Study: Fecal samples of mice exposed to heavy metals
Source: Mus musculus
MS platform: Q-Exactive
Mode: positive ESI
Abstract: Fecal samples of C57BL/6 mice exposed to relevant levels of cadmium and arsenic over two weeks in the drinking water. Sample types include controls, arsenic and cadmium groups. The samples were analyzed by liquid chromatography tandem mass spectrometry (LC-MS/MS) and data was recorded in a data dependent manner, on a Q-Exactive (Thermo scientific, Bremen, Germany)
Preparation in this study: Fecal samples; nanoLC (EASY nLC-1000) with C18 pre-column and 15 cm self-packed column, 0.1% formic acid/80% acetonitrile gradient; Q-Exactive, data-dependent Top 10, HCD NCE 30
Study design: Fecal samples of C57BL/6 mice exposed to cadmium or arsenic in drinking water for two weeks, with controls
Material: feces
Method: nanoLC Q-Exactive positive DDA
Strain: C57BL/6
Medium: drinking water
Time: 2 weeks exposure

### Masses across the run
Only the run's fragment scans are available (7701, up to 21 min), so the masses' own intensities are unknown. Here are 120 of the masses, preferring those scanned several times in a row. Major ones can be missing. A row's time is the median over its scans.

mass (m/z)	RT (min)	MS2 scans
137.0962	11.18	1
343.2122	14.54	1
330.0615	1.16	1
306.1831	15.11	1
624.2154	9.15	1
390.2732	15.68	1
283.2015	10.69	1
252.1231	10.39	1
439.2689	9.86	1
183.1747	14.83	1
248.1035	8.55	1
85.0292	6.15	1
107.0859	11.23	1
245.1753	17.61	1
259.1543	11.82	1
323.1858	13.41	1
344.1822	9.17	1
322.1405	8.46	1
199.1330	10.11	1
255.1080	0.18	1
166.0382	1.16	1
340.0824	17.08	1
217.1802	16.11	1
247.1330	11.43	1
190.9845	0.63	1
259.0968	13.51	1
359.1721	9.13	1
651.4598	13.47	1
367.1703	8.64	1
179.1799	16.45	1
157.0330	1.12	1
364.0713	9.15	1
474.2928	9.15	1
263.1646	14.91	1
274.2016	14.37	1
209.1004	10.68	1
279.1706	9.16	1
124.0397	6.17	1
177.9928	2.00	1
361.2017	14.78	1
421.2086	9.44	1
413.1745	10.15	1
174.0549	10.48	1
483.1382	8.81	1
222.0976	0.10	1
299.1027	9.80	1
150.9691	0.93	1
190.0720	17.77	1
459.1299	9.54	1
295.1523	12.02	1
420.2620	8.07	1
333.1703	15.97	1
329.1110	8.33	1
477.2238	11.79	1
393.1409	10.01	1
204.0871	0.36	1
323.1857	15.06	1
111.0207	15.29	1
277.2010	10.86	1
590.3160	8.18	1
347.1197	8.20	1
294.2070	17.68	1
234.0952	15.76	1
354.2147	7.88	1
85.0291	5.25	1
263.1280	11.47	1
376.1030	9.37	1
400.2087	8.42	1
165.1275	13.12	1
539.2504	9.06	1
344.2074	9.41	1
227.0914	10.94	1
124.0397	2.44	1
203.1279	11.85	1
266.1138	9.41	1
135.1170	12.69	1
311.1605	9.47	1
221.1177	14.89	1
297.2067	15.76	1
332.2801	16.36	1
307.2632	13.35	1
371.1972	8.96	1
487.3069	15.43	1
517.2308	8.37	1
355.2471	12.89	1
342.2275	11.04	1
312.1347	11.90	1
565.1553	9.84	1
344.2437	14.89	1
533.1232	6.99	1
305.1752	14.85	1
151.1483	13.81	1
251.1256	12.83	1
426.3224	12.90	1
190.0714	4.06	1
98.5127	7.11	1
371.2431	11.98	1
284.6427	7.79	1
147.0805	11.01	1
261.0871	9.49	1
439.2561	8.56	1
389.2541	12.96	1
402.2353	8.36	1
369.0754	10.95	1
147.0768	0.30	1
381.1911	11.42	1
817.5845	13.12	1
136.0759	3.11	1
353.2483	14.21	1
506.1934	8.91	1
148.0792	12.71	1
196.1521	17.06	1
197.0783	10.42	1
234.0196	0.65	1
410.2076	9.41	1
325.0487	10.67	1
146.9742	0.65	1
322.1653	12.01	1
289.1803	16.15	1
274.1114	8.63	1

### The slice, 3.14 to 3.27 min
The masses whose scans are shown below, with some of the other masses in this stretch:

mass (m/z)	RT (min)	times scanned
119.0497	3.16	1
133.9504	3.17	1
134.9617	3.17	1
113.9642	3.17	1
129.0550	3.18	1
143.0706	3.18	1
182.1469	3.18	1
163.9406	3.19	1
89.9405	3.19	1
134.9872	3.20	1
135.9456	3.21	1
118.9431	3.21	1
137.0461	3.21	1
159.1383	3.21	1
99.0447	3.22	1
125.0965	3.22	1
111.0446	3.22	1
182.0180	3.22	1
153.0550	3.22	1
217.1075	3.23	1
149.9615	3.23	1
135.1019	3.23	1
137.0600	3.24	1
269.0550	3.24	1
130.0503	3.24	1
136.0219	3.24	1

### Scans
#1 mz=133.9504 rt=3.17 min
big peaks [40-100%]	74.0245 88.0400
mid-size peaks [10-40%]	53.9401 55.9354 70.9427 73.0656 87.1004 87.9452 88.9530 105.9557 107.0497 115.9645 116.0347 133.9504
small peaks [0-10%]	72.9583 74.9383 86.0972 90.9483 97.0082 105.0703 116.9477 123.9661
Mass differences fit CO to 105.9557, CH2O2 to 87.9452.

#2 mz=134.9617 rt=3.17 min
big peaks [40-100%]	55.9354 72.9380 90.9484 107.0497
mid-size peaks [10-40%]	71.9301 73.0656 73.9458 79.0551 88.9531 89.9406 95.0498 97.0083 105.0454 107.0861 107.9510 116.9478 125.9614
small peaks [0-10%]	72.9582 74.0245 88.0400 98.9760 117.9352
Likely iron adduct ion: FeCH5NO3+.

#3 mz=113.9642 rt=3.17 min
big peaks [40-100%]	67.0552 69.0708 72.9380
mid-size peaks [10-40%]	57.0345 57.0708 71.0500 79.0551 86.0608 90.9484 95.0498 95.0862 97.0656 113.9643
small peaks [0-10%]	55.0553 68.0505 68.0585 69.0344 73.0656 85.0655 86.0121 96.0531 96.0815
Likely iron adduct ion: FeC2H4NO+.

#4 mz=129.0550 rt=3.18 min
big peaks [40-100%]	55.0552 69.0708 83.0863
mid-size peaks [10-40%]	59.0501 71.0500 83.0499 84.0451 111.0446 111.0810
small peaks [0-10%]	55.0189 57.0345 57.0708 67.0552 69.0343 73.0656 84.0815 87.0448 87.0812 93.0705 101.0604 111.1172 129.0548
C6H9O3+; most likely C6H8O3 as [M+H]+. No structure assigned.
Assigned peaks: m/z 55.0189 C3H3O+; m/z 55.0552 C4H7+; m/z 57.0708 C4H9+; m/z 59.0501 C3H7O+; m/z 67.0552 C5H7+; m/z 71.0500 C4H7O+; m/z 73.0656 C4H9O+; m/z 83.0499 C5H7O+; m/z 87.0448 C4H7O2+; m/z 101.0604 C5H9O2+; m/z 111.0446 C6H7O2+; m/z 129.0548 C6H9O3+ (precursor)

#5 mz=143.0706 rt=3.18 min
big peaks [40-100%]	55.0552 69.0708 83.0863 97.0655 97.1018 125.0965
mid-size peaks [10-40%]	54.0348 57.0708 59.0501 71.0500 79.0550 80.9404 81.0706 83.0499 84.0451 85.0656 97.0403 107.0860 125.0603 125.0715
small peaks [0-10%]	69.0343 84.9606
C7H11O3+; most likely C7H10O3 as [M+H]+. No structure assigned.
Assigned peaks: m/z 55.0552 C4H7+; m/z 57.0708 C4H9+; m/z 59.0501 C3H7O+; m/z 69.0343 C4H5O+; m/z 69.0708 C5H9+; m/z 71.0500 C4H7O+; m/z 79.0550 C6H7+; m/z 81.0706 C6H9+; m/z 83.0499 C5H7O+; m/z 85.0656 C5H9O+; m/z 97.0655 C6H9O+; m/z 125.0603 C7H9O2+

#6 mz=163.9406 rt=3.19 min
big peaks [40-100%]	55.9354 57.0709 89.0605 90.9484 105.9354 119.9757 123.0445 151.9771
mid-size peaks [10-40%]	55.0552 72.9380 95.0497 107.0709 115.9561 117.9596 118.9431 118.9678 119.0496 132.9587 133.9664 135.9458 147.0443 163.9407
Likely inorganic or metal-containing ion.

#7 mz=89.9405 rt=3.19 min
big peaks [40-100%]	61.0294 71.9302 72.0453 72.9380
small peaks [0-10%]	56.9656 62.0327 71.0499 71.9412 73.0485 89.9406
Mass differences fit H2O to 71.9302.

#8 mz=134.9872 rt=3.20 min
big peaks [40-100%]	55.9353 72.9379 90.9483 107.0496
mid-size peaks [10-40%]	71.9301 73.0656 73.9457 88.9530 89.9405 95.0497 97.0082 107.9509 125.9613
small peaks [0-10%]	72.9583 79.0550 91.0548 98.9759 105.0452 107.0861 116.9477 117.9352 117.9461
Likely inorganic or metal-containing ion.

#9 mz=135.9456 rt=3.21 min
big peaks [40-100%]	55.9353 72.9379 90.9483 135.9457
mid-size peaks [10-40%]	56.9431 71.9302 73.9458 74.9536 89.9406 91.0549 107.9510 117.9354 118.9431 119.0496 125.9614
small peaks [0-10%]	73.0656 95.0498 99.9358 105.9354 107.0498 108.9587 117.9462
Likely inorganic or metal-containing ion.

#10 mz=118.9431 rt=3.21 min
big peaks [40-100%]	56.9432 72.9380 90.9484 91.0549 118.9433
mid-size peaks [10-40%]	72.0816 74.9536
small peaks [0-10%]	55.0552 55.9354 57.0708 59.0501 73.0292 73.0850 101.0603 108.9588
Likely iron adduct ion: FeCH3O3+.

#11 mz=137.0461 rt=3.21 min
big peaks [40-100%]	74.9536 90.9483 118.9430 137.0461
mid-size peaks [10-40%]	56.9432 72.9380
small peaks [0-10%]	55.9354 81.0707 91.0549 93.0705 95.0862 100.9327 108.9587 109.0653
Best ion formula, uncertain: C5H5N4O+. Much of the strong signal is not assigned to this ion.

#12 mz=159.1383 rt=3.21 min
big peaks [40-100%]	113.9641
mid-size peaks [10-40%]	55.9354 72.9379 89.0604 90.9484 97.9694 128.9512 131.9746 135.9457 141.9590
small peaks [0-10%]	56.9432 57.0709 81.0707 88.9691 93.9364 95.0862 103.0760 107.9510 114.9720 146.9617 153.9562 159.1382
C9H19O2+; most likely C9H18O2 as [M+H]+. No structure assigned. Much of the strong signal is not assigned to this ion.

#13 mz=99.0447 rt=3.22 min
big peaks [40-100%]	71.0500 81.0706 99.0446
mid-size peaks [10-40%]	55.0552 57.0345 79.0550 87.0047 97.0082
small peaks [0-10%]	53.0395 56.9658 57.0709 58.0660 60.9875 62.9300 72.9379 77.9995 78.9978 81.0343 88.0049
Best ion formula, uncertain: C5H7O2+.

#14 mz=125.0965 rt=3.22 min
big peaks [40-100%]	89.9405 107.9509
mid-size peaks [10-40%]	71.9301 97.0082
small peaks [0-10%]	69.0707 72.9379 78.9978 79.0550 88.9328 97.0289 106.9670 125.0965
Best ion formula, uncertain: C8H13O+. This ion alone may not settle the call. Much of the strong signal is not assigned to this ion.

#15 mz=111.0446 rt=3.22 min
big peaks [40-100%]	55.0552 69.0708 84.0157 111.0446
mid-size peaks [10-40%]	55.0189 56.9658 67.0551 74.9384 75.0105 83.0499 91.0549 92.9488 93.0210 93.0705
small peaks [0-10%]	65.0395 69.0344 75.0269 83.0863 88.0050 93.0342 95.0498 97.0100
Best ion formula, uncertain: C6H7O2+. A better scan would help confirm this.

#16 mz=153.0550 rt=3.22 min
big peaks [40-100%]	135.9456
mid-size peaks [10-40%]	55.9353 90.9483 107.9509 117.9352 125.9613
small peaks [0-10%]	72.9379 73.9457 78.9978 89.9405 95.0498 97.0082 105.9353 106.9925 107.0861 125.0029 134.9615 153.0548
Ion formula C8H9O3+; adduct and structure open. This ion alone may not settle the call. Much of the strong signal is not assigned to this ion.

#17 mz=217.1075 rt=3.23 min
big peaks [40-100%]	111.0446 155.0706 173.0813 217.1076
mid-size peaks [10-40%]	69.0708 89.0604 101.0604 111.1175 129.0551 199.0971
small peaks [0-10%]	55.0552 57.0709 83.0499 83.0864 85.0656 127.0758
Tentatively Lactone G (AA-DEG), O=C1CCCCC(=O)OCCOCCO1 (C10H16O5, [M+H]+).
Chance of each structure: Lactone G (AA-DEG), O=C1CCCCC(=O)OCCOCCO1 as [M+H]+ (0.66); bis(2-hydroxyethyl) hexanedioate, O=C(CCCCC(=O)OCCO)OCCO as [M+H-H2O]+ (0.07); 6-[2-(2-hydroxyethoxy)ethoxy]-6-oxohexanoic acid, O=C(O)CCCCC(=O)OCCOCCO as [M+H-H2O]+ (0.06); none of these (0.21)
Assigned peaks: m/z 55.0552 C4H7+; m/z 69.0708 C5H9+; m/z 83.0499 C5H7O+; m/z 89.0604 C4H9O2+; m/z 101.0604 C5H9O2+; m/z 111.0446 C6H7O2+; m/z 111.1175 C8H15+; m/z 129.0551 C6H9O3+; m/z 155.0706 C8H11O3+; m/z 173.0813 C8H13O4+; m/z 199.0971 C10H15O4+; m/z 217.1076 C10H17O5+ (precursor)

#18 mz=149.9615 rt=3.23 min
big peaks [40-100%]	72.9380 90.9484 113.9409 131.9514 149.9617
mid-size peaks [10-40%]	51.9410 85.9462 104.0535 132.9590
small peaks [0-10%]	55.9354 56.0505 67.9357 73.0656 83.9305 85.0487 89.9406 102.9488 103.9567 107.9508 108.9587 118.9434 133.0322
Likely inorganic or metal-containing ion.

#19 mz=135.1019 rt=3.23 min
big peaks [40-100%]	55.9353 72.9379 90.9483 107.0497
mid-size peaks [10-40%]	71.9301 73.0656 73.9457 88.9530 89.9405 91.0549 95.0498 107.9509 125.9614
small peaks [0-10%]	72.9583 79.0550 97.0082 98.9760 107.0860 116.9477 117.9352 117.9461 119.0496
C6H15O3+; most likely C6H14O3 as [M+H]+. No structure assigned. Much of the strong signal is not assigned to this ion.

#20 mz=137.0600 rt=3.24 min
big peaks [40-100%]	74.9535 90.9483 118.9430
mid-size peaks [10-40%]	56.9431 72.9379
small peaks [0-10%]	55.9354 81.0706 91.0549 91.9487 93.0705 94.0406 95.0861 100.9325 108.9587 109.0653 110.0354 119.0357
Likely inorganic or metal-containing ion.

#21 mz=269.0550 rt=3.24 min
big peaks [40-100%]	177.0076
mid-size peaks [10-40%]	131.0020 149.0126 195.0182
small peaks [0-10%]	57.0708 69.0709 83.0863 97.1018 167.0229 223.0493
Likely metal adduct ion.

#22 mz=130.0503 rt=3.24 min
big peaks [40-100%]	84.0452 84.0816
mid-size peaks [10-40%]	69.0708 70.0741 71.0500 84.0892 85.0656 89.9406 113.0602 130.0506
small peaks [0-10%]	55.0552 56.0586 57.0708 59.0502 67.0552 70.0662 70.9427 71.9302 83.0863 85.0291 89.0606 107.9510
Ion formula C5H8NO3+; adduct and structure open.

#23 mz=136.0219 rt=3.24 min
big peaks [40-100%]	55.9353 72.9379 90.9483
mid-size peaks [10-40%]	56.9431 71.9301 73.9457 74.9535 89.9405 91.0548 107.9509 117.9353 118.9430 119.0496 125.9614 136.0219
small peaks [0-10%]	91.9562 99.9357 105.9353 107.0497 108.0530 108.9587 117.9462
Likely inorganic or metal-containing ion.

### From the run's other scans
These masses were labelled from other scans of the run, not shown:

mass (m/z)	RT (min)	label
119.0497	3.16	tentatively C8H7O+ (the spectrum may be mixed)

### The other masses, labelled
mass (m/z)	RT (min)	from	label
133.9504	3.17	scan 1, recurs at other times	not assigned (perhaps background, or a peak's tail)
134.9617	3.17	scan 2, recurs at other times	probably an iron adduct ion (perhaps background, or a peak's tail)
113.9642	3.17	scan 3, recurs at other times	probably an iron adduct ion (perhaps background, or a peak's tail)
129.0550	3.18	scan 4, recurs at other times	probably C6H8O3 [M+H]+ (perhaps background, or a peak's tail)
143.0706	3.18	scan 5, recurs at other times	probably C7H10O3 [M+H]+ (perhaps background, or a peak's tail)
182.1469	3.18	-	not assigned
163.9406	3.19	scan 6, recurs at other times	probably an inorganic or metal-containing ion (perhaps background, or a peak's tail)
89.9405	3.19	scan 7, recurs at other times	not assigned (perhaps background, or a peak's tail)
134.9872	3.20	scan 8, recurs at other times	probably an inorganic or metal-containing ion (perhaps background, or a peak's tail)
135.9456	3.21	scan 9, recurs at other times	probably an inorganic or metal-containing ion (perhaps background, or a peak's tail)
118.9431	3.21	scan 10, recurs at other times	probably an iron adduct ion (perhaps background, or a peak's tail)
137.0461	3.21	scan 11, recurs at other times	tentatively C5H5N4O+ (the spectrum may be mixed) (perhaps background, or a peak's tail)
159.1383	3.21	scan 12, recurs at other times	probably C9H18O2 [M+H]+ (the spectrum may be mixed) (perhaps background, or a peak's tail)
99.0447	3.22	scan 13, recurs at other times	tentatively C5H7O2+ (perhaps background, or a peak's tail)
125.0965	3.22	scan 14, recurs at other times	tentatively C8H13O+ (the spectrum may be mixed) (perhaps background, or a peak's tail)
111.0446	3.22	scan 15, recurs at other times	tentatively C6H7O2+ (perhaps background, or a peak's tail)
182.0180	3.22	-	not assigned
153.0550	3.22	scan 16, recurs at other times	probably C8H9O3+ (the spectrum may be mixed) (perhaps background, or a peak's tail)
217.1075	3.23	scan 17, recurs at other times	tentatively Lactone G (AA-DEG), C10H16O5 [M+H]+, usually a lab contaminant (perhaps background, or a peak's tail)
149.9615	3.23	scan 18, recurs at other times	probably an inorganic or metal-containing ion (perhaps background, or a peak's tail)
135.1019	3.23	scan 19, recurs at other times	probably C6H14O3 [M+H]+ (the spectrum may be mixed) (perhaps background, or a peak's tail)
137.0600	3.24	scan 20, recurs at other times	probably an inorganic or metal-containing ion (perhaps background, or a peak's tail)
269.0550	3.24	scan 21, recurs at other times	probably a metal adduct ion (perhaps background, or a peak's tail)
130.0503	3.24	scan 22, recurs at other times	probably C5H8NO3+ (perhaps background, or a peak's tail)
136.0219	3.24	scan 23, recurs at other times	probably an inorganic or metal-containing ion (perhaps background, or a peak's tail)